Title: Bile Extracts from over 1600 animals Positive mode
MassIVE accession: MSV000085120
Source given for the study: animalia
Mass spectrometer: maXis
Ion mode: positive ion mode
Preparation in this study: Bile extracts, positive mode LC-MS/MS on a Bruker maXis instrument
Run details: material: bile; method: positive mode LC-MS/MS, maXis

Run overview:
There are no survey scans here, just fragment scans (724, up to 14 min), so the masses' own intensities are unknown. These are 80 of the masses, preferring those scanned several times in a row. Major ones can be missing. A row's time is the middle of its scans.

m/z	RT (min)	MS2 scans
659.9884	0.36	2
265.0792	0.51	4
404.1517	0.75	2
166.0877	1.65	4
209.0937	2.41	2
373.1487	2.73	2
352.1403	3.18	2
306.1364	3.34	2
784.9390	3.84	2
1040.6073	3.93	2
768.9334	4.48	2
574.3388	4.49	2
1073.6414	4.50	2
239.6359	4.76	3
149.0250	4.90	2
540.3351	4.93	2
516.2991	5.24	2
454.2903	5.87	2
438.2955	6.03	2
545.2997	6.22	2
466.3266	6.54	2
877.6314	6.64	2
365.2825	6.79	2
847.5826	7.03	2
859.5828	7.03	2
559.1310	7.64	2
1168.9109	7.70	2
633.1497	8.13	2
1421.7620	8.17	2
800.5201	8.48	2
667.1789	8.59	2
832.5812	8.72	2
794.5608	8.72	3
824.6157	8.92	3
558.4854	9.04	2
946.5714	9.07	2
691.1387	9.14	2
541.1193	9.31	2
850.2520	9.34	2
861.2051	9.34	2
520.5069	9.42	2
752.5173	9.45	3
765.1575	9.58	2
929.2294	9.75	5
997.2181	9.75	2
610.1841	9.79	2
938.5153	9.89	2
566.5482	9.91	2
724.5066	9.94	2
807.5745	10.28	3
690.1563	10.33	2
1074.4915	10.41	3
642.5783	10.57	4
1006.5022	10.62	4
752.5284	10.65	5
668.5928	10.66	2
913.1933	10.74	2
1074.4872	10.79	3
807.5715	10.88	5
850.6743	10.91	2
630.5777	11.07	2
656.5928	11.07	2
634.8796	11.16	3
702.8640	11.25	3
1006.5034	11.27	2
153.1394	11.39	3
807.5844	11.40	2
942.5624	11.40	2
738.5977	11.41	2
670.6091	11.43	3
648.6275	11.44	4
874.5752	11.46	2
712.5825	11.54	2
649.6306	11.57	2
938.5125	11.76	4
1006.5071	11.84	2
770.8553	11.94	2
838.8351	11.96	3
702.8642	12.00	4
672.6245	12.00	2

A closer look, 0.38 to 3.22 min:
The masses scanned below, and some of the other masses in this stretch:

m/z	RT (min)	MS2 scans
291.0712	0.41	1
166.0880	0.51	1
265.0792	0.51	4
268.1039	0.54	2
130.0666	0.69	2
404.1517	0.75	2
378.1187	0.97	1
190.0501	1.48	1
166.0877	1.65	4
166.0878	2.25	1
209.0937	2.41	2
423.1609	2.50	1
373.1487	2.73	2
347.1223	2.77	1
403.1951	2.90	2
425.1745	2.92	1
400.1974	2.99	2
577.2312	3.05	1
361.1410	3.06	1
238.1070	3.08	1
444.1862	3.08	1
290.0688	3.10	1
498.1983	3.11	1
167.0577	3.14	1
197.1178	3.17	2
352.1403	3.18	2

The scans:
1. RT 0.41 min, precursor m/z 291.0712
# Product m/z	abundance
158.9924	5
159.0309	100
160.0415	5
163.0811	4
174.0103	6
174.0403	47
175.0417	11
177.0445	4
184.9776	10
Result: Likely Inosine, O=c1nc[nH]c2c1ncn2C1OC(CO)C(O)C1O (C10H12N4O5, [M+Na]+). (p = 0.76). Class: Purine nucleosides.
Annotated peaks:
158.9924: C4N4NaO2+
174.0403: C6H8NO5+
Possible structures for C10H12N4O5 [M+Na]+ (probability):
0.76 Inosine, O=c1nc[nH]c2c1ncn2C1OC(CO)C(O)C1O
0.04 O=C1N=CN=C2C1C=NN2C1OC(CO)C(O)C1O
0.20 not listed

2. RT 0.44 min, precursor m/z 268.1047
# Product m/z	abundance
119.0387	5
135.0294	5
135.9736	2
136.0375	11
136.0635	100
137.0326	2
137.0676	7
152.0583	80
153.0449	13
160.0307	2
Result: Likely formula C10H13N5O4 ([M+H]+, ion C10H14N5O4+). (p = 0.95).
Annotated peaks:
135.0294: C5H3N4O+
136.0375: C5H4N4O+•
136.0635: C7H8N2O+•
Possible structures for C10H13N5O4 [M+H]+ (probability):
0.20 2'-Deoxyguanosine, N=c1nc(O)c2ncn(C3CC(O)C(CO)O3)c2[nH]1
0.06 Nc1nc(=O)c2ncn(C3OC(CO)CC3O)c2[nH]1
0.04 Oxetanocin G, N=c1nc(O)c2ncn(C3OC(CO)C3CO)c2[nH]1
0.70 not listed

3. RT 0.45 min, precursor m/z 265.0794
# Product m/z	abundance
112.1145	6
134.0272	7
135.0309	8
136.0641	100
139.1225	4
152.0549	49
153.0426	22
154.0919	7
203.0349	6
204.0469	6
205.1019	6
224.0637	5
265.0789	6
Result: Ion formula probably C10H14N2NaO5+. Another ion of the same compound would help confirm this. (p = 0.74).
Annotated peaks:
136.0641: C7H8N2O+•
152.0549: C4H10NO5+
265.0789: precursor

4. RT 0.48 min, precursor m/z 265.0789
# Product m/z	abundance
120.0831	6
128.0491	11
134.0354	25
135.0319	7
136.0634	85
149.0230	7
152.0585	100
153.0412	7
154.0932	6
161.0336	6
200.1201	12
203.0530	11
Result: Ion formula probably C10H14N2NaO5+. Another ion of the same compound would help confirm this. (p = 0.79).
Annotated peaks:
128.0491: C9H6N+
136.0634: C7H8N2O+•
149.0230: C8H5O3+
152.0585: C7H8N2O2+•
161.0336: C6H6N2NaO2+

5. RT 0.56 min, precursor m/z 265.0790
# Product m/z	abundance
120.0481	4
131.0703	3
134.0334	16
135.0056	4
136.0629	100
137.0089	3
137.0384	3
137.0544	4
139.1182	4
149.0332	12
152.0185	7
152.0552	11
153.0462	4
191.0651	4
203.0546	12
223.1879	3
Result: Tentatively 5-Methyl-3-deoxyuridine, Cc1cn(C2OC(CO)CC2O)c(=O)[nH]c1=O or a related isomer (C10H14N2O5, [M+Na]+). Another ion of the same compound would help confirm this. (p = 0.65).
Annotated peaks:
135.0056: C5H4NaO3+
136.0629: C7H8N2O+•
149.0332: C5H6N2NaO2+
152.0552: C4H10NO5+
203.0546: C9H10NNaO3+•

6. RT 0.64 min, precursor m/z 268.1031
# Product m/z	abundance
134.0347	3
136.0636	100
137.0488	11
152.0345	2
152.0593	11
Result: Tentatively Adenosine, Nc1ncnc2c1ncn2C1OC(CO)C(O)C1O (C10H13N5O4, [M+H]+). (p = 0.67). Class: Purine nucleosides.
Annotated peaks:
136.0636: C7H8N2O+•
137.0488: C7H7NO2+•
152.0593: C7H8N2O2+•
Possible structures for C10H13N5O4 [M+H]+ (probability):
0.67 Adenosine, Nc1ncnc2c1ncn2C1OC(CO)C(O)C1O
0.33 not listed

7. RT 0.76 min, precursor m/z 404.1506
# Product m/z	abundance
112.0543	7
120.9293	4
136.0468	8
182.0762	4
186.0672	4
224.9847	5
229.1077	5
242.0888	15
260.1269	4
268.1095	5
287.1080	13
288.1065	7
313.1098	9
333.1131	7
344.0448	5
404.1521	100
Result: Ion formula probably C15H27NNaO10+. A better scan would help confirm this.

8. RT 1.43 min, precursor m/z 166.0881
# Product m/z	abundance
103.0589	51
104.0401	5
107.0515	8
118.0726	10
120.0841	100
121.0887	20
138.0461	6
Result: Losses from the precursor: CH2O2 to 120.0841. Tentative formulas, best first: C6H16NO2S+ 0.47.

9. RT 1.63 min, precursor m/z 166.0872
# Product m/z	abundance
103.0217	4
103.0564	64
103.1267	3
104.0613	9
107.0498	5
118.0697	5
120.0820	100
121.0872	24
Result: Losses from the precursor: CH2O2 to 120.0820. Fragments with one fitting formula: 120.0820 C8H10N+.

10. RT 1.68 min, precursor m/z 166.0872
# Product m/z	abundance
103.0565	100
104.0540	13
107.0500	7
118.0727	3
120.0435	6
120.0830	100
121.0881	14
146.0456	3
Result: Losses from the precursor: CH2O2 to 120.0830. Fragments with one fitting formula: 107.0500 C7H7O+.

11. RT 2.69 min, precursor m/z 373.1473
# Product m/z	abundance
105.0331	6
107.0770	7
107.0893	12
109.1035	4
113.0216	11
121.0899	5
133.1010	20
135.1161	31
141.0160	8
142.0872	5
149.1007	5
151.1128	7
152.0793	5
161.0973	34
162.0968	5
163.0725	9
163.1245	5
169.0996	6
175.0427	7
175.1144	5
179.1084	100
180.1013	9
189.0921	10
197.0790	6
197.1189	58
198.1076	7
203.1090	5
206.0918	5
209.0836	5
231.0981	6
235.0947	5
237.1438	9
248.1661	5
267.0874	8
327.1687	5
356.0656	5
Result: Likely formula C17H24O9 ([M+H]+, ion C17H25O9+). (p = 0.76).
Annotated peaks:
105.0331: C7H5O+
133.1010: C10H13+
135.1161: C10H15+
151.1128: C10H15O+
161.0973: C11H13O+
179.1084: C11H15O2+
189.0921: C12H13O2+
197.1189: C11H17O3+
267.0874: C13H15O6+

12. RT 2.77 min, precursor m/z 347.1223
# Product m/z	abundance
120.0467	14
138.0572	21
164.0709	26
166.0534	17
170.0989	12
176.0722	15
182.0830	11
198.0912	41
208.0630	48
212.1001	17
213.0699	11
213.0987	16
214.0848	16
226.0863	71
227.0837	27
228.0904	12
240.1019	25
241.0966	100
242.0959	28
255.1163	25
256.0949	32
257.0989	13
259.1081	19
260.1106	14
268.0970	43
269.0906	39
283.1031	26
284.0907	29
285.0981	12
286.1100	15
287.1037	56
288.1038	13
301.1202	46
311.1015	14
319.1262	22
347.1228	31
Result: Likely formula C17H18N2O6 ([M+H]+, ion C17H19N2O6+). (p = 0.76).
Annotated peaks:
164.0709: C9H10NO2+
166.0534: C11H6N2+•
176.0722: C10H10NO2+
182.0830: C9H12NO3+
198.0912: C13H12NO+
208.0630: C13H8N2O+•
213.0987: C10H15NO4+•
214.0848: C10H14O5+•
226.0863: C14H12NO2+
227.0837: C13H11N2O2+
240.1019: C15H14NO2+
241.0966: C14H13N2O2+
242.0959: C15H14O3+•
256.0949: C12H16O6+•
259.1081: C14H15N2O3+
268.0970: C16H14NO3+
269.0906: C12H15NO6+•
284.0907: C16H14NO4+
286.1100: C16H16NO4+
287.1037: C15H15N2O4+
301.1202: C16H17N2O4+
311.1015: C17H15N2O4+
347.1228: precursor

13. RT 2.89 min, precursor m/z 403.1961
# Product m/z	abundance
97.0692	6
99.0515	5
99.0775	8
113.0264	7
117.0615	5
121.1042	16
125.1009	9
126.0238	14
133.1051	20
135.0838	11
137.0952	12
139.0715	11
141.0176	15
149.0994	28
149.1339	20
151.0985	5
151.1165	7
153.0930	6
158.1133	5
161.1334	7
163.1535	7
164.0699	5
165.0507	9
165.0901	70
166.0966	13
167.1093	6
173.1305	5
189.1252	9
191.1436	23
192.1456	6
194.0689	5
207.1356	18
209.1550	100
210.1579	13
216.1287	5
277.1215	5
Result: Likely formula C19H30O9 ([M+H]+, ion C19H31O9+).

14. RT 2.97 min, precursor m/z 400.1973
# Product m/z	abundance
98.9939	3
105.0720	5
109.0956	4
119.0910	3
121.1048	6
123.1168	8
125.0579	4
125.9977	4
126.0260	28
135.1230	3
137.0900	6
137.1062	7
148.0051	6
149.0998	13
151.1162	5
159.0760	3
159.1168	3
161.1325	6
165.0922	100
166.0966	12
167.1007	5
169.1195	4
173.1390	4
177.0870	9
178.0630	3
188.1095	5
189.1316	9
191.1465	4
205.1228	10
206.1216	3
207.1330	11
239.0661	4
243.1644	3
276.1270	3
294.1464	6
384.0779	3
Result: Ion formula probably C20H26N5O4+. (p = 0.52).
Annotated peaks:
123.1168: C9H15+
161.1325: C12H17+
165.0922: C10H13O2+
173.1390: C7H17N4O+
177.0870: C6H13N2O4+
205.1228: C13H17O2+
294.1464: C14H20N3O4+

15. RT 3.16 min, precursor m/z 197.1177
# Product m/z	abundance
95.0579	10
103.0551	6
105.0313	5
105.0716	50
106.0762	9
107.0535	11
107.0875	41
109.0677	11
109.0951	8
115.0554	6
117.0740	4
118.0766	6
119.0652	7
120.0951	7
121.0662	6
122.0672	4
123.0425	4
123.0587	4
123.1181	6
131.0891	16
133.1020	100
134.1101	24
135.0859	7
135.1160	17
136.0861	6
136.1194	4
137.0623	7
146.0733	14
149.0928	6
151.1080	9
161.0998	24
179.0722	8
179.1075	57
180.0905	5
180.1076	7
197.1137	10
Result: Tentatively Loliolide, CC1(C)CC(O)CC2(C)OC(=O)C=C12 (C11H16O3, [M+H]+). A better scan would help confirm this. (p = 0.54).
Annotated peaks:
103.0551: C8H7+
115.0554: C9H7+
121.0662: C8H9O+
123.1181: C9H15+
133.1020: C10H13+
134.1101: C10H14+•
146.0733: C10H10O+•
179.1075: C11H15O2+
Possible structures for C11H16O3 [M+H]+ (probability):
0.54 Loliolide, CC1(C)CC(O)CC2(C)OC(=O)C=C12
0.46 not listed

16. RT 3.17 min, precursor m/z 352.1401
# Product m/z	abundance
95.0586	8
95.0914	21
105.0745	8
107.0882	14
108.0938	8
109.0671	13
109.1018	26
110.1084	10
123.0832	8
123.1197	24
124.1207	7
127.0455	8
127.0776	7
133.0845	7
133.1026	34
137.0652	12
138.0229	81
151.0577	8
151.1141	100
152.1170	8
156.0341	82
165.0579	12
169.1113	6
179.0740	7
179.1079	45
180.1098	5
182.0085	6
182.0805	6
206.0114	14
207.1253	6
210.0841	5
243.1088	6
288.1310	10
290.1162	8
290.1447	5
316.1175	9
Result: Fragments with one fitting formula: 133.1026 C10H13+, 109.1018 C8H13+.

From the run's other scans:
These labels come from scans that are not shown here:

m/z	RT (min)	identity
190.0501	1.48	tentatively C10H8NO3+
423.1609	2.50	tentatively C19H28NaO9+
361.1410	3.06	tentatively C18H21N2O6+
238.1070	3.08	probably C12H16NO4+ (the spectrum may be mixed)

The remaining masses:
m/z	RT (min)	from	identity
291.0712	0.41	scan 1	likely Inosine, C10H12N4O5 [M+Na]+
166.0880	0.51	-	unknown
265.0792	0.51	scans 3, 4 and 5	tentatively 5-Methyl-3-deoxyuridine or an isomer, C10H14N2O5 [M+Na]+
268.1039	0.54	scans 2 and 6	tentatively Adenosine, C10H13N5O4 [M+H]+
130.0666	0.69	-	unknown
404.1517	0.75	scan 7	tentatively C15H27NNaO10+
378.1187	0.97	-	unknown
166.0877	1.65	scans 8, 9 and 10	unknown
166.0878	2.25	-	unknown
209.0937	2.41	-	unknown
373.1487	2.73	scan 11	probably C17H24O9 [M+H]+
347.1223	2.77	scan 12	probably C17H18N2O6 [M+H]+
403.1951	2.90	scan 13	probably C19H30O9 [M+H]+
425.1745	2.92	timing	probably [M+Na]+ of the molecule that gives 403.1951 (C19H30O9)
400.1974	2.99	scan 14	tentatively C20H26N5O4+
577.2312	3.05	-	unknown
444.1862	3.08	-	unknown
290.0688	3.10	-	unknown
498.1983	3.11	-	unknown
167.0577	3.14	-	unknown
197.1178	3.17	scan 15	tentatively Loliolide, C11H16O3 [M+H]+
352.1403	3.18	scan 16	unknown

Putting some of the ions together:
- At 2.90 min, 2 masses probably come from one molecule, C19H30O9: 403.1951 [M+H]+ and 425.1745 [M+Na]+.